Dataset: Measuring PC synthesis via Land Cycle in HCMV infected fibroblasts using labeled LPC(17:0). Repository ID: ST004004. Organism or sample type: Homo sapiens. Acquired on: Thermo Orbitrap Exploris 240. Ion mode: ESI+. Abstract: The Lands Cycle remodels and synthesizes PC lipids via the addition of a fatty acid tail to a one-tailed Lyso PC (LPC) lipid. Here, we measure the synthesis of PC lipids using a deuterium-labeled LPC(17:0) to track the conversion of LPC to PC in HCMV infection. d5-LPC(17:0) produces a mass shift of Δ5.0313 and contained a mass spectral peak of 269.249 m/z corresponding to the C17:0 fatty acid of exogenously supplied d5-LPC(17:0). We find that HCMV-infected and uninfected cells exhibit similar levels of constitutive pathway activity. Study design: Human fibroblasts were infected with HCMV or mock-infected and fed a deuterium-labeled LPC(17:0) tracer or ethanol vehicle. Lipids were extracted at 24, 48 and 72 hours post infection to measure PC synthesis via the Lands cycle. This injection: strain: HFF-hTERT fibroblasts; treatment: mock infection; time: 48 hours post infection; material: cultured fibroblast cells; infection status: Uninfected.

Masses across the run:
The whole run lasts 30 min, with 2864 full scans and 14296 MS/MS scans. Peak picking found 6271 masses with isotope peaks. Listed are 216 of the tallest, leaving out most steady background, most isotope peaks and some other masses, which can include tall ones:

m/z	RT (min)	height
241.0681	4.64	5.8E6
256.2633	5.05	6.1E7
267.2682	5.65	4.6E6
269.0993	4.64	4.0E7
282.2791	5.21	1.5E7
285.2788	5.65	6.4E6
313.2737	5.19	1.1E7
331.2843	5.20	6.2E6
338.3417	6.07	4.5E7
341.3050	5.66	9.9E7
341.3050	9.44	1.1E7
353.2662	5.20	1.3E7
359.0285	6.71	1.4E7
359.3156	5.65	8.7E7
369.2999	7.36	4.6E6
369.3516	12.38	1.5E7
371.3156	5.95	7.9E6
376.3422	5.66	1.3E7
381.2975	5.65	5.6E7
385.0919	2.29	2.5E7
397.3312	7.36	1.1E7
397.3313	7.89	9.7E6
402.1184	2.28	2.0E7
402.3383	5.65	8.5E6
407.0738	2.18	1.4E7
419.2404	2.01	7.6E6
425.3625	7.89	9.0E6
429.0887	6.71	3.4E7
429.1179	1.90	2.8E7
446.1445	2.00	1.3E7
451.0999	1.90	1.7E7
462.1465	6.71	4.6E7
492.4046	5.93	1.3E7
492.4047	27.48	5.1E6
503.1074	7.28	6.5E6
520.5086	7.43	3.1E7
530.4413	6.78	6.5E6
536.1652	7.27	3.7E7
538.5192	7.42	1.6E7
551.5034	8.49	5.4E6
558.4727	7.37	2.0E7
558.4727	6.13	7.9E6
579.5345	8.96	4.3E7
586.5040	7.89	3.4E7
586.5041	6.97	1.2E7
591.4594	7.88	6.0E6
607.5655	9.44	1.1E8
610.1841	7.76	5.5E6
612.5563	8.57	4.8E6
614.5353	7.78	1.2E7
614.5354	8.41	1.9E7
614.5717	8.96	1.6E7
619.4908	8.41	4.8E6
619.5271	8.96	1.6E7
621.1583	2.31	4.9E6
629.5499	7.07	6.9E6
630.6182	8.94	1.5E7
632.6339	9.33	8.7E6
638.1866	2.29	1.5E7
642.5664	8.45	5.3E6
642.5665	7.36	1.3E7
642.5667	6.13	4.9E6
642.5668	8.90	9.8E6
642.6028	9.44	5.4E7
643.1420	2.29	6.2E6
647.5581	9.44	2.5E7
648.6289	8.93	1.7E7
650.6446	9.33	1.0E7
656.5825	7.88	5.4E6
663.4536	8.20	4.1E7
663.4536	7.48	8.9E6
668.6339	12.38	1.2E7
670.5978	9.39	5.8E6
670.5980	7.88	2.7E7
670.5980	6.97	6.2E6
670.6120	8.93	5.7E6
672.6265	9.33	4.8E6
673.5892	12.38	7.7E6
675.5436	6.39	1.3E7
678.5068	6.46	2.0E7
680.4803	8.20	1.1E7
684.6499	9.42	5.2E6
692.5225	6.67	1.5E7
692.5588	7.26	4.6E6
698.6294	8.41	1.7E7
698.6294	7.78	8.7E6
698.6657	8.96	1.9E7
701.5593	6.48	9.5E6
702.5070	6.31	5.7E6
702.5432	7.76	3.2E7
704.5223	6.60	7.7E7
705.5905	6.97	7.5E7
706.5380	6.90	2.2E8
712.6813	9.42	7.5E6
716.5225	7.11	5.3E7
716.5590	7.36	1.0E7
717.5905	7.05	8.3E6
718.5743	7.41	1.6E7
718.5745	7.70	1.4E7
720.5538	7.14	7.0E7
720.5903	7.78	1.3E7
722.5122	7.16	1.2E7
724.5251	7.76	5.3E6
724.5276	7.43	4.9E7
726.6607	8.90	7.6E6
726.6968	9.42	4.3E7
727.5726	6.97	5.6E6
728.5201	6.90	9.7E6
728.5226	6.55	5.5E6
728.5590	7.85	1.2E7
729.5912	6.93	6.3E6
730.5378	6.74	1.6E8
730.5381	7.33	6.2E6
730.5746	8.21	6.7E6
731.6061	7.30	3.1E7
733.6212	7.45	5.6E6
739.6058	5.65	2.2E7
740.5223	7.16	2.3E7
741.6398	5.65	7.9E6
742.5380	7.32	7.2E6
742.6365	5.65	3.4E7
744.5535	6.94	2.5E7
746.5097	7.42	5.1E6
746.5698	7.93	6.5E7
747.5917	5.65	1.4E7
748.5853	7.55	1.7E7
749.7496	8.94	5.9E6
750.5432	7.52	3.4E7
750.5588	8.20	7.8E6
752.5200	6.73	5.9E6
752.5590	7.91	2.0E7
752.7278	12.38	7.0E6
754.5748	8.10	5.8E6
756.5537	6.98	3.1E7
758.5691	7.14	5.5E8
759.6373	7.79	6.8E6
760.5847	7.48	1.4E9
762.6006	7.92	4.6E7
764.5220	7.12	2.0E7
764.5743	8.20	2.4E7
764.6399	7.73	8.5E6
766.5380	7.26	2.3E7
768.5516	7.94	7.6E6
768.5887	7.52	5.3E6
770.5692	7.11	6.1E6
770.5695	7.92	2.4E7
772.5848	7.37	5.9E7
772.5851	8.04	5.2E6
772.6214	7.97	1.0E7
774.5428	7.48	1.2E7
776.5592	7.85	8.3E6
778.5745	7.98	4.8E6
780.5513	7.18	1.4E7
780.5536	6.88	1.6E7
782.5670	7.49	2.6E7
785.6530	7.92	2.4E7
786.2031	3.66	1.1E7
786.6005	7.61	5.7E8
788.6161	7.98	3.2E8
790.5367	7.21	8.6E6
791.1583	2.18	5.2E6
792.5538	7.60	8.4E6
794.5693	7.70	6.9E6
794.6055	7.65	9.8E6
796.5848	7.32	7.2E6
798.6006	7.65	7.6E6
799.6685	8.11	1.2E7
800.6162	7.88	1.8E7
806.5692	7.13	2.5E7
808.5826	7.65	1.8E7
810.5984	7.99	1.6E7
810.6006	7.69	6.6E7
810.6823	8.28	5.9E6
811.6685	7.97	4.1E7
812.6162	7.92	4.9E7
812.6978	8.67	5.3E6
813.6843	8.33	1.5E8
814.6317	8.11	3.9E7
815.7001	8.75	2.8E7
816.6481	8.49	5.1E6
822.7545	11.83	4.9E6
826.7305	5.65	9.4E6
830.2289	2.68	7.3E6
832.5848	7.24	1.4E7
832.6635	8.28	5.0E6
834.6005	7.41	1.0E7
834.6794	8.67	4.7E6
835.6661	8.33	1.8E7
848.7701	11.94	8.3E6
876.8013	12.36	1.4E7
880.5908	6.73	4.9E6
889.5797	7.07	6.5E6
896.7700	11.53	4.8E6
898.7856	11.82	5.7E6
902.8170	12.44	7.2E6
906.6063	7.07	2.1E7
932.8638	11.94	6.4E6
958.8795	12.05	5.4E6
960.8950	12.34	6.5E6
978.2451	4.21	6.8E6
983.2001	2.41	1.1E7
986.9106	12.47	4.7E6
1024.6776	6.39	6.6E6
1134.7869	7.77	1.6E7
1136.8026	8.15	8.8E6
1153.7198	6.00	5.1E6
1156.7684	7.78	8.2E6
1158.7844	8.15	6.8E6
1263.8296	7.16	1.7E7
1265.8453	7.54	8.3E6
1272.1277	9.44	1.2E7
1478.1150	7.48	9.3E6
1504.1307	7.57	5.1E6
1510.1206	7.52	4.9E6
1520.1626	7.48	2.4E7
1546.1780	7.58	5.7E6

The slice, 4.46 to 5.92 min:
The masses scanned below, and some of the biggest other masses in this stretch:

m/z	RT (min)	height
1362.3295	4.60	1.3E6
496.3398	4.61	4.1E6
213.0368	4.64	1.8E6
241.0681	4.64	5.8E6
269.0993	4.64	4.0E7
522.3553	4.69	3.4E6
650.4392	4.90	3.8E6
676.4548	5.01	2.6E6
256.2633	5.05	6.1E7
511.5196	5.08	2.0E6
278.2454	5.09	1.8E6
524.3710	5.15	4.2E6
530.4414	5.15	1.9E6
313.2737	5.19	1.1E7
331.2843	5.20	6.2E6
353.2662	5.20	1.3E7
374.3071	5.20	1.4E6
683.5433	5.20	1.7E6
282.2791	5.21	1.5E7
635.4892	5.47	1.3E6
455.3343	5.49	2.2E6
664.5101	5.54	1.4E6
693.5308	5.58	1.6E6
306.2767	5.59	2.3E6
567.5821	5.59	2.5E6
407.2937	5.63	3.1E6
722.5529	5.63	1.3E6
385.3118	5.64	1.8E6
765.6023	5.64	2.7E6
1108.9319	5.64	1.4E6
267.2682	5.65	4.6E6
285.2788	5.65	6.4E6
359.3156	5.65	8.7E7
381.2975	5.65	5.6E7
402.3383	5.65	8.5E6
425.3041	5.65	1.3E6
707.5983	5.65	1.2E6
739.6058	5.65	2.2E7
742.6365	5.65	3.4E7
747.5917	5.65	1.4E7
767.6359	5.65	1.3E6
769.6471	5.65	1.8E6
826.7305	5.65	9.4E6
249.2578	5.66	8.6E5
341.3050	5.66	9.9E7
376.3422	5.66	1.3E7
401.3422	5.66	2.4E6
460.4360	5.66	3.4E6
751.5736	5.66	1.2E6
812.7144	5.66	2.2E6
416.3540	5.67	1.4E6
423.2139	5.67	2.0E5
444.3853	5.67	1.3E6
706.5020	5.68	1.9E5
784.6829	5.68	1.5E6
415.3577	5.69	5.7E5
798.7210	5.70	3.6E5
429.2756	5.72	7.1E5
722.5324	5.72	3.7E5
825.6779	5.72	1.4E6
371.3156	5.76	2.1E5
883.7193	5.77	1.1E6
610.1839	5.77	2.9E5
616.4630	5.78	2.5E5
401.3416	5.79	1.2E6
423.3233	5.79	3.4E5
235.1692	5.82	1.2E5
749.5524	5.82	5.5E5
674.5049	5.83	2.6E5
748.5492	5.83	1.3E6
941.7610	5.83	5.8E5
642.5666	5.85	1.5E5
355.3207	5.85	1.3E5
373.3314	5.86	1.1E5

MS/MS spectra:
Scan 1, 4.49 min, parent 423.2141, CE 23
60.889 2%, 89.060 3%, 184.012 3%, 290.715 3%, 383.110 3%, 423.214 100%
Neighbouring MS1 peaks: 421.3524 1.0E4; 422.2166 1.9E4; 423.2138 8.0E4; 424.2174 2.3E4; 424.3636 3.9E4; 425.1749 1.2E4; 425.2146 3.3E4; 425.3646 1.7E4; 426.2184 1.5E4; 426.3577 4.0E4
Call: Tentative composition C24H32NaO5+. Another ion of the same compound would help confirm this.

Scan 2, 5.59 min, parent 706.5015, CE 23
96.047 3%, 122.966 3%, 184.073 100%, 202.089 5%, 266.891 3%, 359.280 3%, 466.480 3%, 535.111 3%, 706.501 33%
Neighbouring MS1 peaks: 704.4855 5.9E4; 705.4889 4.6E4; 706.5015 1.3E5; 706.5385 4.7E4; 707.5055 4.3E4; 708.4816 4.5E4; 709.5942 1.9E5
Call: Tentative composition C37H73NO9P+.
Fragment ions:
  184.073 = C5H15NO4P+
  706.501 = C37H73NO9P+ (precursor)

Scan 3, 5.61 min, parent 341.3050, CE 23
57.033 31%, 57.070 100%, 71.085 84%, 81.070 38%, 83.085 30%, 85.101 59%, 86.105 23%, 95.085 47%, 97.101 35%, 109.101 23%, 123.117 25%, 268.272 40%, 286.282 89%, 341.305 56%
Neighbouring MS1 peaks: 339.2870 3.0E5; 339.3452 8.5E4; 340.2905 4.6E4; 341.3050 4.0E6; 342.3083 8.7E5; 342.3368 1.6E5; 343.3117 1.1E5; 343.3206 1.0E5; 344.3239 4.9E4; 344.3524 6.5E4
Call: Probably MG 18:0, C21H42O4, as [M+H-H2O]+.
Fragment ions:
  57.033 = C3H5O+
  57.070 = C4H9+
  71.085 = C5H11+
  81.070 = C6H9+
  83.085 = C6H11+
  85.101 = C6H13+
  95.085 = C7H11+
  97.101 = C7H13+
  109.101 = C8H13+
  123.117 = C9H15+
  341.305 = C21H41O3+ (precursor)

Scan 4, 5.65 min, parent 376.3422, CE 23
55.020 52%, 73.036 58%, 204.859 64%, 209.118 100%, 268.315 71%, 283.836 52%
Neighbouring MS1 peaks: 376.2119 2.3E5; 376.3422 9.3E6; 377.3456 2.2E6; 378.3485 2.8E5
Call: Tentative composition C21H46NO4+. Much of the strong signal is not assigned to this ion.

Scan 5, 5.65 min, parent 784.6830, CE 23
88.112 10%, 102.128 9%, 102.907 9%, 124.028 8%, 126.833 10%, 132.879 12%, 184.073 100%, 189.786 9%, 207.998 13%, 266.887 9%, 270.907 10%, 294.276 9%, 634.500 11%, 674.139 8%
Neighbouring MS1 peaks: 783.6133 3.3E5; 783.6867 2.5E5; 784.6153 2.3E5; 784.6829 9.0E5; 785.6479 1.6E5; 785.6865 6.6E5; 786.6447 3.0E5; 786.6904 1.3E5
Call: No annotation.

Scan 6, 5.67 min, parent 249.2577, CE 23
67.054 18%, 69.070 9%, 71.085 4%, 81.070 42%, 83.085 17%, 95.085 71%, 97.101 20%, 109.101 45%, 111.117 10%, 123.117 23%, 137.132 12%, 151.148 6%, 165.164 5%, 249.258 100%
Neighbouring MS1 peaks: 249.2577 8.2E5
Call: Ion formula C18H33+; adduct and structure open.
Fragment ions:
  67.054 = C5H7+
  69.070 = C5H9+
  71.085 = C5H11+
  81.070 = C6H9+
  83.085 = C6H11+
  95.085 = C7H11+
  97.101 = C7H13+
  109.101 = C8H13+
  111.117 = C8H15+
  123.117 = C9H15+
  137.132 = C10H17+
  151.148 = C11H19+
  165.164 = C12H21+
  249.258 = C18H33+ (precursor)

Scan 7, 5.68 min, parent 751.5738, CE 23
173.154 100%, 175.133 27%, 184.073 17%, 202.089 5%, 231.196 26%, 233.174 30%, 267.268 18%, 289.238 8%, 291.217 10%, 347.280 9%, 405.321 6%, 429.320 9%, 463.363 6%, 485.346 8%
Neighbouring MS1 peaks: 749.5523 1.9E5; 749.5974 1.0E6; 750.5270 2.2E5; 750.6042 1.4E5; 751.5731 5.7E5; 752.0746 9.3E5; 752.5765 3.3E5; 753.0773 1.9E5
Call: Likely multiply charged ion. Another ion of the same compound would help confirm this. The spectrum may be mixed.

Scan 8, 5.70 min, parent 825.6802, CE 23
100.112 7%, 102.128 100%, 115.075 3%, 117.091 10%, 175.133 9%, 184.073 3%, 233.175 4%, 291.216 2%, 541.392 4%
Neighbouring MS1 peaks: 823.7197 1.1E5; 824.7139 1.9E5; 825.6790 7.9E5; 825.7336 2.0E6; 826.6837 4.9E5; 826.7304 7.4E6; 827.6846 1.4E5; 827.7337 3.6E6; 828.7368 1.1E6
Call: No confident match or formula. The spectrum may be mixed.

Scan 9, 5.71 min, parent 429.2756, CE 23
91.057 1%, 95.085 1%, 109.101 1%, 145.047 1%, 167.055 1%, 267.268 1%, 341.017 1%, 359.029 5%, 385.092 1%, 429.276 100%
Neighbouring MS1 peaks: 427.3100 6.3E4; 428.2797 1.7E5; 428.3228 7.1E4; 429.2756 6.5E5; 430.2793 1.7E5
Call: Likely siloxane background ion.

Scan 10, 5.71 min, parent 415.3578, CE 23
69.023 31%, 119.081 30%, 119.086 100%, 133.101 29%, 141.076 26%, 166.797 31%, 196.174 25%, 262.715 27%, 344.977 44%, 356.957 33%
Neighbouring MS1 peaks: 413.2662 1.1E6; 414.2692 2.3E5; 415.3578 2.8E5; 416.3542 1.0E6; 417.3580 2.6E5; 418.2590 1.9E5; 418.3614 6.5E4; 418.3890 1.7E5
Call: No confident match or formula.

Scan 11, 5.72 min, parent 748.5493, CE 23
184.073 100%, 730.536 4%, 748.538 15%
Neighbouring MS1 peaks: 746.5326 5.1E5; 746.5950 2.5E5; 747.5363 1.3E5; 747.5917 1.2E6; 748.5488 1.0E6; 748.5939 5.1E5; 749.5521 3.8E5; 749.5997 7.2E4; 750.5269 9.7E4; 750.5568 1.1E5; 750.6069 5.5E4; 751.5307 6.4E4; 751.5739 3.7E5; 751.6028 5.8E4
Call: C40H79NO9P+; most likely C40H78NO9P as [M+H]+. No structure assigned. Class: Glycerophospholipids.
Fragment ions:
  184.073 = C5H15NO4P+
  730.536 = C40H77NO8P+

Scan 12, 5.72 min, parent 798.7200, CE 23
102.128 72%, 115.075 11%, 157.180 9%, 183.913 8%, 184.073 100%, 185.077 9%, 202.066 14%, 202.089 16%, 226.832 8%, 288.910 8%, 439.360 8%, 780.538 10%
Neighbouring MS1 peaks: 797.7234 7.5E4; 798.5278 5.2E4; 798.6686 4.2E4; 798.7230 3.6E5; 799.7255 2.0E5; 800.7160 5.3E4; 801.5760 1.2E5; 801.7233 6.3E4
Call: Unknown.

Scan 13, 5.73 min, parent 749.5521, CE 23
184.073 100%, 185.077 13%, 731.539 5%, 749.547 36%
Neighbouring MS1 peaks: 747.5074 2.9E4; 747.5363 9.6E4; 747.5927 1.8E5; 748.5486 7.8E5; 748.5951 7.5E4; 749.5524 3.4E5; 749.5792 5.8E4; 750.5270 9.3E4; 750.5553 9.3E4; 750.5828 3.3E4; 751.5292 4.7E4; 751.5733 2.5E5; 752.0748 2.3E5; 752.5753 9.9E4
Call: Probably PS O-34:1, C40H78NO9P, as [M+H]+. The selected precursor is its M+1 isotope peak.

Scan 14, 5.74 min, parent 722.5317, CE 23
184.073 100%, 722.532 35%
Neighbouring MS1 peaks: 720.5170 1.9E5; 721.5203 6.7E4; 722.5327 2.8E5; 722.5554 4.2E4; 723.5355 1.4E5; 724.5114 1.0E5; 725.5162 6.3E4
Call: Tentatively the lipid PS O-32:0 (C38H76NO9P, [M+H]+).
Fragment ions:
  184.073 = C5H15NO4P+
  722.532 = C38H77NO9P+ (precursor)

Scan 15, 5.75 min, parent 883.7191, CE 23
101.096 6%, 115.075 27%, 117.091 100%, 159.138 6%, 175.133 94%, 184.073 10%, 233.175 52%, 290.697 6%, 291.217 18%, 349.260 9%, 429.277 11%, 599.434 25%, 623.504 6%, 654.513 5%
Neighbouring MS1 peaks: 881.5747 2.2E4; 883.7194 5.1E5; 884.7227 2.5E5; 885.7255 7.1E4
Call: Unassigned.

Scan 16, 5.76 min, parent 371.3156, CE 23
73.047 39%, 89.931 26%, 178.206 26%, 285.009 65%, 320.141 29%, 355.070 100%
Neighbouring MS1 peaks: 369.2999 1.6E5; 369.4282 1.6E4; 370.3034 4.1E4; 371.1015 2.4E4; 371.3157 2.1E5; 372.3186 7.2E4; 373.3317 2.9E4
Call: Likely siloxane background ion.

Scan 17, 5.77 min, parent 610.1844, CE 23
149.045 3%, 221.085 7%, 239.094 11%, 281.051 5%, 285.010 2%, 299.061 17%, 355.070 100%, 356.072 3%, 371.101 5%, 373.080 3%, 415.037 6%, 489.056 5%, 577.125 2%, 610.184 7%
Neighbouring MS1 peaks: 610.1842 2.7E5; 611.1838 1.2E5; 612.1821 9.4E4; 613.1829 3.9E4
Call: Likely siloxane background ion.

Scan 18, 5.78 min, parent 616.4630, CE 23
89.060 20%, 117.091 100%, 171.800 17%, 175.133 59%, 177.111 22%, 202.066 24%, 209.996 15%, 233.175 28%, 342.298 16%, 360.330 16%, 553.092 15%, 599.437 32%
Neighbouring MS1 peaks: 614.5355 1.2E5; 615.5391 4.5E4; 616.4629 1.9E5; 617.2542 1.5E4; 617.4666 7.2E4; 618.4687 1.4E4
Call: [M+NH4]+ of C30H62O11; a weak lead is PPG (10), CC(O)COC(C)COC(C)COC(C)COC(C)COC(C)COC(C)COC(C)COC(C)COC(C)CO or something close to it.
Fragment ions:
  89.060 = C4H9O2+
  117.091 = C6H13O2+
  175.133 = C9H19O3+
  177.111 = C8H17O4+
  233.175 = C12H25O4+
  599.437 = C30H63O11+
Chance of each structure for C30H62O11 [M+NH4]+:
  PPG (10), CC(O)COC(C)COC(C)COC(C)COC(C)COC(C)COC(C)COC(C)COC(C)COC(C)CO 0.18
  CCCCCCCCCCOCCOCCOCCOCCOCCOCCOCCOCCOCCOCCO 0.05
  CC(O)COC(C)COC(C)COC(C)COC(C)COCC(C)OCC(C)OCC(C)OCC(C)OCC(C)O 0.04
  CCCCCCCCCCC(O)COCCOCCOCCOCCOCCOCCOCCOCCOCCO 0.03
  none of these 0.70

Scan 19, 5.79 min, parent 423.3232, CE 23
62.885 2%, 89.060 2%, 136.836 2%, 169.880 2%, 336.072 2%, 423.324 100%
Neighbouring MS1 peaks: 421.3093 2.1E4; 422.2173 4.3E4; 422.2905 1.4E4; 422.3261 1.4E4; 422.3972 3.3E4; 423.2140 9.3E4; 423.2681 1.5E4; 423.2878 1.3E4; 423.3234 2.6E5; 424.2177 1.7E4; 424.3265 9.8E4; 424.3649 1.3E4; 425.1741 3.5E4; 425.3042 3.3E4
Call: Tentative composition C27H44NaO2+. Another ion of the same compound would help confirm this.

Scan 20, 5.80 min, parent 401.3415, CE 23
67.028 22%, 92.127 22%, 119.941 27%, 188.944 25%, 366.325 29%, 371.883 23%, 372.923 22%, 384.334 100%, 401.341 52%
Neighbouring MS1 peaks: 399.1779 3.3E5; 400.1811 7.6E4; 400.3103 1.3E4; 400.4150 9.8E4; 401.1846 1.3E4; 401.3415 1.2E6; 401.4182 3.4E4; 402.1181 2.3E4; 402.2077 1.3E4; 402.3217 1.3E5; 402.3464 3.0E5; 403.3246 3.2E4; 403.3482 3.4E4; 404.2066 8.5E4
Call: Ion formula C27H45O2+; adduct and structure open. A better scan would help confirm this. Much of the strong signal is not assigned to this ion.

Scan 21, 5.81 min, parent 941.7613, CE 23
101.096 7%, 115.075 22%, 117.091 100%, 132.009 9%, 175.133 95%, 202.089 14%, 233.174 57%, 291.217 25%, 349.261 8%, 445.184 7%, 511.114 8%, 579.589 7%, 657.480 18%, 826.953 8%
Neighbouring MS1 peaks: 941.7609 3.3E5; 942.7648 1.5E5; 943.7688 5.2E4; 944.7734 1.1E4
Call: Unassigned.

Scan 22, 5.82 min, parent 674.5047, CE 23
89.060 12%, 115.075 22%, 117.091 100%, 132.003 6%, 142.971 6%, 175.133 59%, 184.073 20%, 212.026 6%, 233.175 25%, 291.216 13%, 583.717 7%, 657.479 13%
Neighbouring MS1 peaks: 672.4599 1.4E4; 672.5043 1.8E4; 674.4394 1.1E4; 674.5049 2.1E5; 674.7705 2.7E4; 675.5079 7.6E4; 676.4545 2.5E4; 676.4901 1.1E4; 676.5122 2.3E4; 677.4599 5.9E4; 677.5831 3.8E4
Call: Tentatively PPG (11), CC(O)COC(C)COC(C)COC(C)COC(C)COC(C)COC(C)COC(C)COC(C)COC(C)COC(C)CO (C33H68O12, [M+NH4]+). Class: Organooxygen compounds.
Fragment ions:
  89.060 = C4H9O2+
  115.075 = C6H11O2+
  117.091 = C6H13O2+
  175.133 = C9H19O3+
  233.175 = C12H25O4+
  291.216 = C15H31O5+
  657.479 = C33H69O12+
Chance of each structure for C33H68O12 [M+NH4]+:
  PPG (11), CC(O)COC(C)COC(C)COC(C)COC(C)COC(C)COC(C)COC(C)COC(C)COC(C)COC(C)CO 0.68
  none of these 0.32

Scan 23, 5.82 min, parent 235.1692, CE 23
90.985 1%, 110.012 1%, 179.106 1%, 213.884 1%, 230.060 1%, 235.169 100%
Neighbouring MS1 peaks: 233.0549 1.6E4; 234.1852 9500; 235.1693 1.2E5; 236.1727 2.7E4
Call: C15H23O2+; most likely C15H22O2 as [M+H]+. No structure assigned.

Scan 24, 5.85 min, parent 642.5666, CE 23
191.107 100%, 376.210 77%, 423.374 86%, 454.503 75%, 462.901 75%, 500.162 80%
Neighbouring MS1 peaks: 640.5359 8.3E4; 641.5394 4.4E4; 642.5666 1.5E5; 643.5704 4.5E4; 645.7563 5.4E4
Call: Tentative composition C38H76NO6+.

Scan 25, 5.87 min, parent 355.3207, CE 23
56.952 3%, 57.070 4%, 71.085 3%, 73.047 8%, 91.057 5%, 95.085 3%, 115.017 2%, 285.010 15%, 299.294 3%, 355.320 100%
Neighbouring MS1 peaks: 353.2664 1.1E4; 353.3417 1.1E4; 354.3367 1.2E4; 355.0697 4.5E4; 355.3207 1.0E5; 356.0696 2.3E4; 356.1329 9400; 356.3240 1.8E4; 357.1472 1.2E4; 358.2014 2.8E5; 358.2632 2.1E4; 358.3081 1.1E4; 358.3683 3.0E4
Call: Tentative composition C22H43O3+. Another ion of the same compound would help confirm this.

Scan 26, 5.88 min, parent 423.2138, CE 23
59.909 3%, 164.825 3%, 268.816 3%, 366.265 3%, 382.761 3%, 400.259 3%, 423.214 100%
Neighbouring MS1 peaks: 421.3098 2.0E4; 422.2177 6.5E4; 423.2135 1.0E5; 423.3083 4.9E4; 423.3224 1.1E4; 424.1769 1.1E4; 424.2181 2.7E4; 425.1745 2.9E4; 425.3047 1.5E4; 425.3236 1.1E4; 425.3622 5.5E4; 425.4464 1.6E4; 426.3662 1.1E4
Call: Tentative composition C24H32NaO5+. Another ion of the same compound would help confirm this.

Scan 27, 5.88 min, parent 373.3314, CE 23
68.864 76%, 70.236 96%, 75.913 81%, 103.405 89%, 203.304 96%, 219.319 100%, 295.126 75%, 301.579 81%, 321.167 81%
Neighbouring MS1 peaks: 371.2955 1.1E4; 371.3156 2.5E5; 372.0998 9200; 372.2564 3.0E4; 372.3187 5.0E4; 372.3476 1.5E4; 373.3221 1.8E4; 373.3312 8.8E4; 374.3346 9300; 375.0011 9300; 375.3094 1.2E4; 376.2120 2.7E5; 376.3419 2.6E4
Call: Tentative composition C22H45O4+. Much of the strong signal is not assigned to this ion.

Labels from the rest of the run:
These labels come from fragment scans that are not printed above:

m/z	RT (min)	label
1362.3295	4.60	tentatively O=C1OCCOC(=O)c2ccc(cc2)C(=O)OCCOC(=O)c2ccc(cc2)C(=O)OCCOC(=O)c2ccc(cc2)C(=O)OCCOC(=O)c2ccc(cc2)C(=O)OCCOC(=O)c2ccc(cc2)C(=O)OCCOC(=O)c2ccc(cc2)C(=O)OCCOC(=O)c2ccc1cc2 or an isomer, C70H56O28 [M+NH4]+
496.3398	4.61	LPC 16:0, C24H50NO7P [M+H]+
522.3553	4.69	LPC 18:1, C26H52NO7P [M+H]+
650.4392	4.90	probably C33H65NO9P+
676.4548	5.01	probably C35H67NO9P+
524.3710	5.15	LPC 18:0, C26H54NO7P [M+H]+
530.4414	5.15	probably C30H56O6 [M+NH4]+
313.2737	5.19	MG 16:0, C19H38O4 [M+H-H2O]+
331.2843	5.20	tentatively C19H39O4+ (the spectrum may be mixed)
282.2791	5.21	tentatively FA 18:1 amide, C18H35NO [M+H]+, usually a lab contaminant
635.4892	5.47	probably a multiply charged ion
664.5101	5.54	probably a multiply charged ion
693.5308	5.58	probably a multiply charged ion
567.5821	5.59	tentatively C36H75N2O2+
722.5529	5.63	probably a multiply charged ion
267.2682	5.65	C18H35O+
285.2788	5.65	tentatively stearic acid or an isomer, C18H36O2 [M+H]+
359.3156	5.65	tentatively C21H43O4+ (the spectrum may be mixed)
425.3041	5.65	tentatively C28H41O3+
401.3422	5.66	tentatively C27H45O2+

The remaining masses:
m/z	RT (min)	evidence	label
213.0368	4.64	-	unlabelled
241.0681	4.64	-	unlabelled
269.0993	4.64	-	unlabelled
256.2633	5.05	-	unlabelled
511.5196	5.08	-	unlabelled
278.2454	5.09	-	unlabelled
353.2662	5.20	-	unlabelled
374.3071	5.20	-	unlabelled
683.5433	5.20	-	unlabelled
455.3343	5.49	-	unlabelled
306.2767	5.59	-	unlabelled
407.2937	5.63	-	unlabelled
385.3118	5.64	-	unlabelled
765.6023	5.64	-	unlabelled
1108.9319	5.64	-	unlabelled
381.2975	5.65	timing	probably [M+Na]+ of the molecule that gives 359.3156 (tentatively C21H42O4)
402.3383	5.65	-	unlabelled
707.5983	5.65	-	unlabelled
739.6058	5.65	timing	probably [2M+Na]+ of the molecule that gives 341.3050 (likely MG 18:0)
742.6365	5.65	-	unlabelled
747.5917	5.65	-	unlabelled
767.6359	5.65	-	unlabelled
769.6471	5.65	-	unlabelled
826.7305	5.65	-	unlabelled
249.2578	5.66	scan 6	C18H33+
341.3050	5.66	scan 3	likely MG 18:0, C21H42O4 [M+H-H2O]+
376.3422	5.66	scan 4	tentatively C21H46NO4+ (the spectrum may be mixed)
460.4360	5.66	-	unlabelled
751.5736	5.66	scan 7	probably a multiply charged ion
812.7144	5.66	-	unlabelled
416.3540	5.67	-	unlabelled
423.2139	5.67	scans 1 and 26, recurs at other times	tentatively C24H32NaO5+ (perhaps background, or a peak's tail)
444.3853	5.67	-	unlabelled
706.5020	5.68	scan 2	tentatively C37H73NO9P+
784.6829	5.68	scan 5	unlabelled
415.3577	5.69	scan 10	unlabelled
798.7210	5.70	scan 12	unlabelled
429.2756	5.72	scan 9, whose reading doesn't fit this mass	unlabelled
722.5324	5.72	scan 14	tentatively PS O-32:0, C38H76NO9P [M+H]+
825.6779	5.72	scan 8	unlabelled
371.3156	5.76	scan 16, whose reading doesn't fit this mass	unlabelled
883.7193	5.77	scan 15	unlabelled
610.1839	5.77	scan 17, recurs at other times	probably a siloxane background ion (perhaps background, or a peak's tail)
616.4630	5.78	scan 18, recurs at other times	tentatively PPG (10) or an isomer, C30H62O11 [M+NH4]+, usually a lab contaminant (perhaps background, or a peak's tail)
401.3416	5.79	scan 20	probably C27H45O2+ (the spectrum may be mixed)
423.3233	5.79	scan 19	tentatively C27H44NaO2+
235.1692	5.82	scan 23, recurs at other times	probably C15H22O2 [M+H]+ (perhaps background, or a peak's tail)
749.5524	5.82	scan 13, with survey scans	probably an isotope peak of 748.5492
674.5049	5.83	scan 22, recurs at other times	tentatively PPG (11), C33H68O12 [M+NH4]+, usually a lab contaminant (perhaps background, or a peak's tail)
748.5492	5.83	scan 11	probably C40H78NO9P [M+H]+
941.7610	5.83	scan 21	unlabelled
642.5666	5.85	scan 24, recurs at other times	tentatively C38H76NO6+ (perhaps background, or a peak's tail)
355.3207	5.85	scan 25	tentatively C22H43O3+
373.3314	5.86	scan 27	tentatively C22H45O4+ (the spectrum may be mixed)

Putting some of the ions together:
- At 5.65 min, 2 masses probably come from one molecule, C21H42O4: 359.3156 [M+H]+ and 381.2975 [M+Na]+.
- At 5.66 min, 2 masses probably come from one molecule, likely MG 18:0 (C21H42O4): 341.3050 [M+H-H2O]+ and 739.6058 [2M+Na]+.